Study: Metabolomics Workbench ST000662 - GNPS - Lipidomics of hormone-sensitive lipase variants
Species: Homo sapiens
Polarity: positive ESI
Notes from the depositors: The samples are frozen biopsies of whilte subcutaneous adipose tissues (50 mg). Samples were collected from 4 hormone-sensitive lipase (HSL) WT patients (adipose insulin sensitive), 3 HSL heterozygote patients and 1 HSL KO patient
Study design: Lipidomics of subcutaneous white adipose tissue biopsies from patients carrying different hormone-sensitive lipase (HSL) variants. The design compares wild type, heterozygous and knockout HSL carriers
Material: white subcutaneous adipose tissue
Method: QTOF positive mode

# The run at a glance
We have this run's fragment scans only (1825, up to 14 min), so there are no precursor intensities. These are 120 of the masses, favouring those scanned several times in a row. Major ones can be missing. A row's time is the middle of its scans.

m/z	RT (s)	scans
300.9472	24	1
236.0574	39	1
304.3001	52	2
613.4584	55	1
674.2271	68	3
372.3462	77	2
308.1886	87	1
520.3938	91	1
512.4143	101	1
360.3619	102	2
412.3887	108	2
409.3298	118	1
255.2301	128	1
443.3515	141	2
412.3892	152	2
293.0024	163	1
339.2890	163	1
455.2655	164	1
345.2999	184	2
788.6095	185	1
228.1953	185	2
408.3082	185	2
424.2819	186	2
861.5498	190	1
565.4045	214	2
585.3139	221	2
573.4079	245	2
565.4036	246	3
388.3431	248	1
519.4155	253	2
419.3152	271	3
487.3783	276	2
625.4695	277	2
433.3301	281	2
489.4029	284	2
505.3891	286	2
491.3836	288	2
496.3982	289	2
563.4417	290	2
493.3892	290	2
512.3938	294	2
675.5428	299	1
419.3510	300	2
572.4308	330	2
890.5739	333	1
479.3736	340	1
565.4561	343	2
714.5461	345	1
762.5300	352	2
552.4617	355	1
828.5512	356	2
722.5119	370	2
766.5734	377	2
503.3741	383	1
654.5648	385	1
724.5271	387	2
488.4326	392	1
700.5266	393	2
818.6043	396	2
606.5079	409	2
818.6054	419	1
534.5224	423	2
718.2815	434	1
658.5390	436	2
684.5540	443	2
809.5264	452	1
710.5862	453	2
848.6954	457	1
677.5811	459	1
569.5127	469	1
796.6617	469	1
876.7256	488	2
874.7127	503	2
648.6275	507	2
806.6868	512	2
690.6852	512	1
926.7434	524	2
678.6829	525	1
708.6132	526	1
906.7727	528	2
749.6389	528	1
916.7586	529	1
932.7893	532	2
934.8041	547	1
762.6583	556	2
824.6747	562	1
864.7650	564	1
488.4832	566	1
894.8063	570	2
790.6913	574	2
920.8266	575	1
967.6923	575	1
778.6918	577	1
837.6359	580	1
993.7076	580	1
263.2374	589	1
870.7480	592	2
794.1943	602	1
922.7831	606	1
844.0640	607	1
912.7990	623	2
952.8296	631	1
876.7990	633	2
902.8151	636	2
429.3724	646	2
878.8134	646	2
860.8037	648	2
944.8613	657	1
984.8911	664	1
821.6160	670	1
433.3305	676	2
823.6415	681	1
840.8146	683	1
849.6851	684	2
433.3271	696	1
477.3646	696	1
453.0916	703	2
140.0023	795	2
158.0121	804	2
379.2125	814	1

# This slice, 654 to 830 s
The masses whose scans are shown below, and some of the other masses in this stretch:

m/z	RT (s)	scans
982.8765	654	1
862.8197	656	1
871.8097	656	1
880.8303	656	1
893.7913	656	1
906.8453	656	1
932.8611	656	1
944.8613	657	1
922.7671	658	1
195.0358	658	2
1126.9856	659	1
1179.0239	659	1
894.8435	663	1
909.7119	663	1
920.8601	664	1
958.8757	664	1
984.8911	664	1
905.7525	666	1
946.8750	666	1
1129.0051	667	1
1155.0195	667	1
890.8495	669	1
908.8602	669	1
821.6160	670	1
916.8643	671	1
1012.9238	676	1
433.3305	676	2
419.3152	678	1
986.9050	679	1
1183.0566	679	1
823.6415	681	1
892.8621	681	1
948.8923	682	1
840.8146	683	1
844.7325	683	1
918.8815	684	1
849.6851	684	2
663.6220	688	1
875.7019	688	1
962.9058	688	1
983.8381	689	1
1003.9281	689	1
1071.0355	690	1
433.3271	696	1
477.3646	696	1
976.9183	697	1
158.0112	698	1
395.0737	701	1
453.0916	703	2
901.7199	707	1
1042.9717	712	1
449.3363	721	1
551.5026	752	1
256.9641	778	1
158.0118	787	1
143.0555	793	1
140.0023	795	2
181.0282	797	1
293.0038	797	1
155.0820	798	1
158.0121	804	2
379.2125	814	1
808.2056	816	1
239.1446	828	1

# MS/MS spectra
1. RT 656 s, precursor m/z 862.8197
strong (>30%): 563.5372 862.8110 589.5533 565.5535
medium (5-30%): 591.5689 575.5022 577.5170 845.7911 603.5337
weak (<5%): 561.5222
Lipid TG O-52:2 (C55H104O5, [M+NH4]+), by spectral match. Compound class: ether triacylglycerol.
Peak assignments: 561.5222 C37H69O3+; 563.5372 C37H71O3+; 577.5170 C37H69O4+; 589.5533 C39H73O3+; 591.5689 C39H75O3+

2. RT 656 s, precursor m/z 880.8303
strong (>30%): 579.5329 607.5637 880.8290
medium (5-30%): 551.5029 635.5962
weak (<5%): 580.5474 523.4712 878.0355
[M+NH4]+ of TG 52:0, C55H106O6 (rule-based lipid annotation). Sum composition; the individual chains are not resolved.
Peak assignments: 551.5029 C35H67O4+; 579.5329 C37H71O4+; 607.5637 C39H75O4+; 635.5962 C41H79O4+; 880.8290 C55H110NO6+ precursor

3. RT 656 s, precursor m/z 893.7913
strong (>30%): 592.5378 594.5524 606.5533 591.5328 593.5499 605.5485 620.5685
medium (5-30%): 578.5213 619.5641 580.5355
Tentative composition C57H106NaO5+.

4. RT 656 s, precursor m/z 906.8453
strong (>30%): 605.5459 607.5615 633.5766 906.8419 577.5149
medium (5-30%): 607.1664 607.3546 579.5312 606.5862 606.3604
[M+NH4]+ of TG 54:1, C57H108O6 (rule-based lipid annotation). Sum composition; the individual chains are not resolved.
Peak assignments: 606.5862 C39H76NO3+; 906.8419 C57H112NO6+ precursor

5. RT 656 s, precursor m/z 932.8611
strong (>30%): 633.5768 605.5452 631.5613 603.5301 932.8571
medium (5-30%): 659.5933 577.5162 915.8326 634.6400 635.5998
Lipid: TG 56:2 (C59H110O6, [M+NH4]+). Sum composition; the individual chains are not resolved.
Peak assignments: 577.5162 C37H69O4+; 635.5998 C41H79O4+; 932.8571 C59H114NO6+ precursor

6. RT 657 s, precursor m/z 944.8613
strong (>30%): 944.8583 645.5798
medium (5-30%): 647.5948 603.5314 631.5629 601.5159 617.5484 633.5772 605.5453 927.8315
[M+NH4]+ of TG 57:3, C60H110O6 (rule-based lipid annotation).
Peak assignments: 601.5159 C39H69O4+; 617.5484 C40H73O4+; 631.5629 C41H75O4+; 645.5798 C42H77O4+; 647.5948 C42H79O4+; 944.8583 C60H114NO6+ precursor

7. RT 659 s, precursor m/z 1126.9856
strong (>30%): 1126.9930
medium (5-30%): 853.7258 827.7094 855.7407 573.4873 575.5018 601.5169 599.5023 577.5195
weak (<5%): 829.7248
Tentative composition C71H132NO8+. Estimated probability 0.67. Class: Glycerolipids.
Peak assignments: 827.7094 C53H95O6+; 829.7248 C53H97O6+; 853.7258 C55H97O6+; 855.7407 C55H99O6+; 1126.9930 C71H132NO8+ precursor

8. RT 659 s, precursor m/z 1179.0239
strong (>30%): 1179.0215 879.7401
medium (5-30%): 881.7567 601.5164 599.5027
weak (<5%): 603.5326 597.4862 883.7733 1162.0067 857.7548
Tentative composition C75H136NO8+. Estimated probability 0.66.
Structure candidates for C75H132O8 [M+NH4]+, most likely first: CCC=CCC=CCC=CCCCCCCCC(=O)OC(COC(=O)CCCCCCCC=CCC=CCCCCC)COC(=O)CCCCCC(CCCCCCCCCCC)OC(=O)CCCCCCCC=CCCCCCCCC (in silico) (11%); other (89%)
Peak assignments: 857.7548 C55H101O6+; 879.7401 C57H99O6+; 881.7567 C57H101O6+; 883.7733 C57H103O6+; 1162.0067 C75H133O8+ (loss of NH3); 1179.0215 C75H136NO8+ precursor

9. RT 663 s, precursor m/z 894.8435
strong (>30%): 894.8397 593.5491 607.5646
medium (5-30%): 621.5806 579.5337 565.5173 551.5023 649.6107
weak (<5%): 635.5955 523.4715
[M+NH4]+ of TG 53:0, C56H108O6 (rule-based lipid annotation).
Peak assignments: 523.4715 C33H63O4+; 551.5023 C35H67O4+; 565.5173 C36H69O4+; 579.5337 C37H71O4+; 593.5491 C38H73O4+; 607.5646 C39H75O4+; 621.5806 C40H77O4+; 635.5955 C41H79O4+; 649.6107 C42H81O4+; 894.8397 C56H112NO6+ precursor

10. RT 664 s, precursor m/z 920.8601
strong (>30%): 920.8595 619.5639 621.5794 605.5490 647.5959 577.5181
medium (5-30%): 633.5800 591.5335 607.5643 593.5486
triacylglycerol; TG 55:1; C58H110O6; [M+NH4]+.
Peak assignments: 577.5181 C37H69O4+; 591.5335 C38H71O4+; 593.5486 C38H73O4+; 605.5490 C39H73O4+; 607.5643 C39H75O4+; 619.5639 C40H75O4+; 621.5794 C40H77O4+; 633.5800 C41H77O4+; 647.5959 C42H79O4+; 920.8595 C58H114NO6+ precursor

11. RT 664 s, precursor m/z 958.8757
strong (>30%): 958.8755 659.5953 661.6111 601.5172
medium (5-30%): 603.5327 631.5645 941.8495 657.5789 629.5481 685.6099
Level 3: TG 58:3 | C61H112O6 | [M+NH4]+. Sum composition; the individual chains are not resolved.
Peak assignments: 601.5172 C39H69O4+; 603.5327 C39H71O4+; 629.5481 C41H73O4+; 631.5645 C41H75O4+; 657.5789 C43H77O4+; 659.5953 C43H79O4+; 661.6111 C43H81O4+; 685.6099 C45H81O4+; 941.8495 C61H113O6+ (loss of NH3); 958.8755 C61H116NO6+ precursor

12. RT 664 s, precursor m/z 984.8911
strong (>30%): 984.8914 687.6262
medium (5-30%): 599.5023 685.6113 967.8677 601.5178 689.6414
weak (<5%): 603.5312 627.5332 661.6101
Lipid: TG 60:4 (C63H114O6, [M+NH4]+). Only the total of carbons and double bonds is known.
Peak assignments: 599.5023 C39H67O4+; 601.5178 C39H69O4+; 627.5332 C41H71O4+; 661.6101 C43H81O4+; 685.6113 C45H81O4+; 687.6262 C45H83O4+; 689.6414 C45H85O4+; 967.8677 C63H115O6+ (loss of NH3); 984.8914 C63H118NO6+ precursor

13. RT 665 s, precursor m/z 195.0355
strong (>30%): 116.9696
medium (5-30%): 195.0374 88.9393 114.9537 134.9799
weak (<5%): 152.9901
Likely inorganic or metal-containing ion. Estimated probability 0.80.

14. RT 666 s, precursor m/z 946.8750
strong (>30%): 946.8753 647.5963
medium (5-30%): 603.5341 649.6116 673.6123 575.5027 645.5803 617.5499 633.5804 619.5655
Lipid: TG 57:2 (C60H112O6, [M+NH4]+). Sum composition; the individual chains are not resolved.
Peak assignments: 575.5027 C37H67O4+; 603.5341 C39H71O4+; 617.5499 C40H73O4+; 619.5655 C40H75O4+; 633.5804 C41H77O4+; 645.5803 C42H77O4+; 647.5963 C42H79O4+; 649.6116 C42H81O4+; 673.6123 C44H81O4+; 946.8753 C60H116NO6+ precursor

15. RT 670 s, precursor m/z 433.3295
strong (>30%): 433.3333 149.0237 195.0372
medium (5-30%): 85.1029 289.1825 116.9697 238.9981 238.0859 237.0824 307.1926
Tentative composition C27H45O4+. This scan alone may not settle the call.

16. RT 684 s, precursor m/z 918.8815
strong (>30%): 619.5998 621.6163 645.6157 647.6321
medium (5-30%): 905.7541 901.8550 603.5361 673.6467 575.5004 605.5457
Tentative composition C59H116NO5+.
Peak assignments: 619.5998 C41H79O3+; 621.6163 C41H81O3+; 645.6157 C43H81O3+; 647.6321 C43H83O3+; 673.6467 C45H85O3+; 901.8550 C59H113O5+ (loss of NH3)

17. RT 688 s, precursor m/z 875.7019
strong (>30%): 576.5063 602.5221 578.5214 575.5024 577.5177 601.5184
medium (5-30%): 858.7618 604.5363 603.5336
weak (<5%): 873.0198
Tentative composition C55H96NaO6+.

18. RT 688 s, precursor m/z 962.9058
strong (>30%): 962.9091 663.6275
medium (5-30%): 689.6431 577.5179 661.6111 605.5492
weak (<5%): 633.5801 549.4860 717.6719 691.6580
Level 3: TG 58:1 | C61H116O6 | [M+NH4]+.
Peak assignments: 549.4860 C35H65O4+; 577.5179 C37H69O4+; 605.5492 C39H73O4+; 633.5801 C41H77O4+; 661.6111 C43H81O4+; 663.6275 C43H83O4+; 689.6431 C45H85O4+; 691.6580 C45H87O4+; 717.6719 C47H89O4+; 962.9091 C61H120NO6+ precursor

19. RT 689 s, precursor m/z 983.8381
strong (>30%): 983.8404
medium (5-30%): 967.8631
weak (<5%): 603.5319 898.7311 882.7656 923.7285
Appears at about the same time as scan 18, and the two masses fit one molecule, C61H116O6, as [M+NH4]+ there and [M+K]+ here. That would make the ion C61H116KO6+.

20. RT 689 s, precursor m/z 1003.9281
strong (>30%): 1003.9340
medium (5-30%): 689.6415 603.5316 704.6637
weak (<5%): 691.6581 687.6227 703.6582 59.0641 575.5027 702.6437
Tentative composition C63H123N2O6+. This ion alone may not settle the call. Estimated probability 0.80.
Peak assignments: 687.6227 C40H83N2O6+; 691.6581 C45H87O4+; 702.6437 C45H84NO4+; 1003.9340 C63H123N2O6+ precursor

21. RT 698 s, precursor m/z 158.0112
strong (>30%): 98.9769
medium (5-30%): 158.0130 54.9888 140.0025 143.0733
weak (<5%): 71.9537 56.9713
Likely inorganic or metal-containing ion. Estimated probability 0.80.

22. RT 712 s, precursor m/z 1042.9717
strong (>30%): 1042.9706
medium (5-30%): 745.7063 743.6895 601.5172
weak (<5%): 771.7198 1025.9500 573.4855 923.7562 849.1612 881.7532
Tentative composition C67H128NO6+.
Peak assignments: 601.5172 C39H69O4+; 743.6895 C49H91O4+; 745.7063 C49H93O4+; 771.7198 C51H95O4+; 1025.9500 C67H125O6+ (loss of NH3); 1042.9706 C67H128NO6+ precursor

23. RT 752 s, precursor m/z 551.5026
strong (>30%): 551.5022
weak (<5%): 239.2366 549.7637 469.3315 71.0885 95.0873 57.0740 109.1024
The ion is C35H67O4+.

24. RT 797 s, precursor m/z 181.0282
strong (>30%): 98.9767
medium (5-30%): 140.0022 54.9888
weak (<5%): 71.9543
Likely calcium adduct ion: CaC6H9N2O2+. Estimated probability 0.89.

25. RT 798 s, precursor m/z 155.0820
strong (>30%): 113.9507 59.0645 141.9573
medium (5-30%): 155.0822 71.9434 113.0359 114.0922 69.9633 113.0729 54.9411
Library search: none. No formula scored well. Losses from the precursor: C2H2O to 113.0729, C3H6 to 113.0359.

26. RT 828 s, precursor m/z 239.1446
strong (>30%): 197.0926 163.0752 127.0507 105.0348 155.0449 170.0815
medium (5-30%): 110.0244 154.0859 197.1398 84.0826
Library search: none. No formula scored well.

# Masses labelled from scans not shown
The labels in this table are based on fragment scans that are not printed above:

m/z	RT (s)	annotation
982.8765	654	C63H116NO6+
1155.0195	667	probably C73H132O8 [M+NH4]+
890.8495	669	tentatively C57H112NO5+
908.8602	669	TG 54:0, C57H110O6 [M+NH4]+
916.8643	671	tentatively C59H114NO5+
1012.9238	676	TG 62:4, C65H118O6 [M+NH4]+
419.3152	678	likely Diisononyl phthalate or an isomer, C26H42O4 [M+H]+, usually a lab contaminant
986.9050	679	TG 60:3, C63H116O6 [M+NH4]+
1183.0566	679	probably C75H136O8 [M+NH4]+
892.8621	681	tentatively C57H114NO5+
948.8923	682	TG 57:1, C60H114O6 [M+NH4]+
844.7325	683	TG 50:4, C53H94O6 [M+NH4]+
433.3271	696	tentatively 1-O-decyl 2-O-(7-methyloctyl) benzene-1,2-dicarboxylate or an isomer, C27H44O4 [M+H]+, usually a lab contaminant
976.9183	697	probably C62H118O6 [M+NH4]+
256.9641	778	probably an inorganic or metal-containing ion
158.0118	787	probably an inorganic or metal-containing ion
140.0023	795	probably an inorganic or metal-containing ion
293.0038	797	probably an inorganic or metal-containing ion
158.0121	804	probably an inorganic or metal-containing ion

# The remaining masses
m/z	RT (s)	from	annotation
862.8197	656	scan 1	putatively TG O-52:2, C55H104O5 [M+NH4]+
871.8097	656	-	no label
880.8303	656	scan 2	TG 52:0, C55H106O6 [M+NH4]+
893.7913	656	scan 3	tentatively C57H106NaO5+
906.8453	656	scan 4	TG 54:1, C57H108O6 [M+NH4]+
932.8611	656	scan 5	TG 56:2, C59H110O6 [M+NH4]+
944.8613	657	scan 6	TG 57:3, C60H110O6 [M+NH4]+
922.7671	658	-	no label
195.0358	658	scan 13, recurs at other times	probably an inorganic or metal-containing ion (perhaps background, or a peak's tail)
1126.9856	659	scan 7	tentatively C71H132NO8+
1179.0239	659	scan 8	tentatively C75H136NO8+
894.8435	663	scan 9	TG 53:0, C56H108O6 [M+NH4]+
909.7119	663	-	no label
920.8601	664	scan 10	TG 55:1, C58H110O6 [M+NH4]+
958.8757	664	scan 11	TG 58:3, C61H112O6 [M+NH4]+
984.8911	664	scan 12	TG 60:4, C63H114O6 [M+NH4]+
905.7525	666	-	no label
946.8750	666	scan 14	TG 57:2, C60H112O6 [M+NH4]+
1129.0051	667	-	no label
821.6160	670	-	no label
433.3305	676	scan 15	tentatively C27H45O4+
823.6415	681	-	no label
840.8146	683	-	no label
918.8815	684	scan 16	tentatively C59H116NO5+
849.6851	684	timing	probably [M+Na]+ of the molecule that gives 844.7325 (TG 50:4)
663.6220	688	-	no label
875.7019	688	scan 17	tentatively C55H96NaO6+
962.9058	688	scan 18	TG 58:1, C61H116O6 [M+NH4]+
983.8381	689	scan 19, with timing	probably [M+K]+ of the molecule that gives 962.9058 (TG 58:1)
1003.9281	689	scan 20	tentatively C63H123N2O6+
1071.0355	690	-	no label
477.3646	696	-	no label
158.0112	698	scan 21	probably an inorganic or metal-containing ion
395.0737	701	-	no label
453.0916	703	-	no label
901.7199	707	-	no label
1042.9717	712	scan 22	tentatively C67H128NO6+
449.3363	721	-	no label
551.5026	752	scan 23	probably C35H67O4+
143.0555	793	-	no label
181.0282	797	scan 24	probably a calcium adduct ion
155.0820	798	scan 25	no label
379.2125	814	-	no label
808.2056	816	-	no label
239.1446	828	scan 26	no label

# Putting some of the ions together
- At 683 s, 2 masses probably come from one molecule, TG 50:4 (C53H94O6): 844.7325 [M+NH4]+ and 849.6851 [M+Na]+.
- At 688 s, 2 masses probably come from one molecule, TG 58:1 (C61H116O6): 962.9058 [M+NH4]+ and 983.8381 [M+K]+.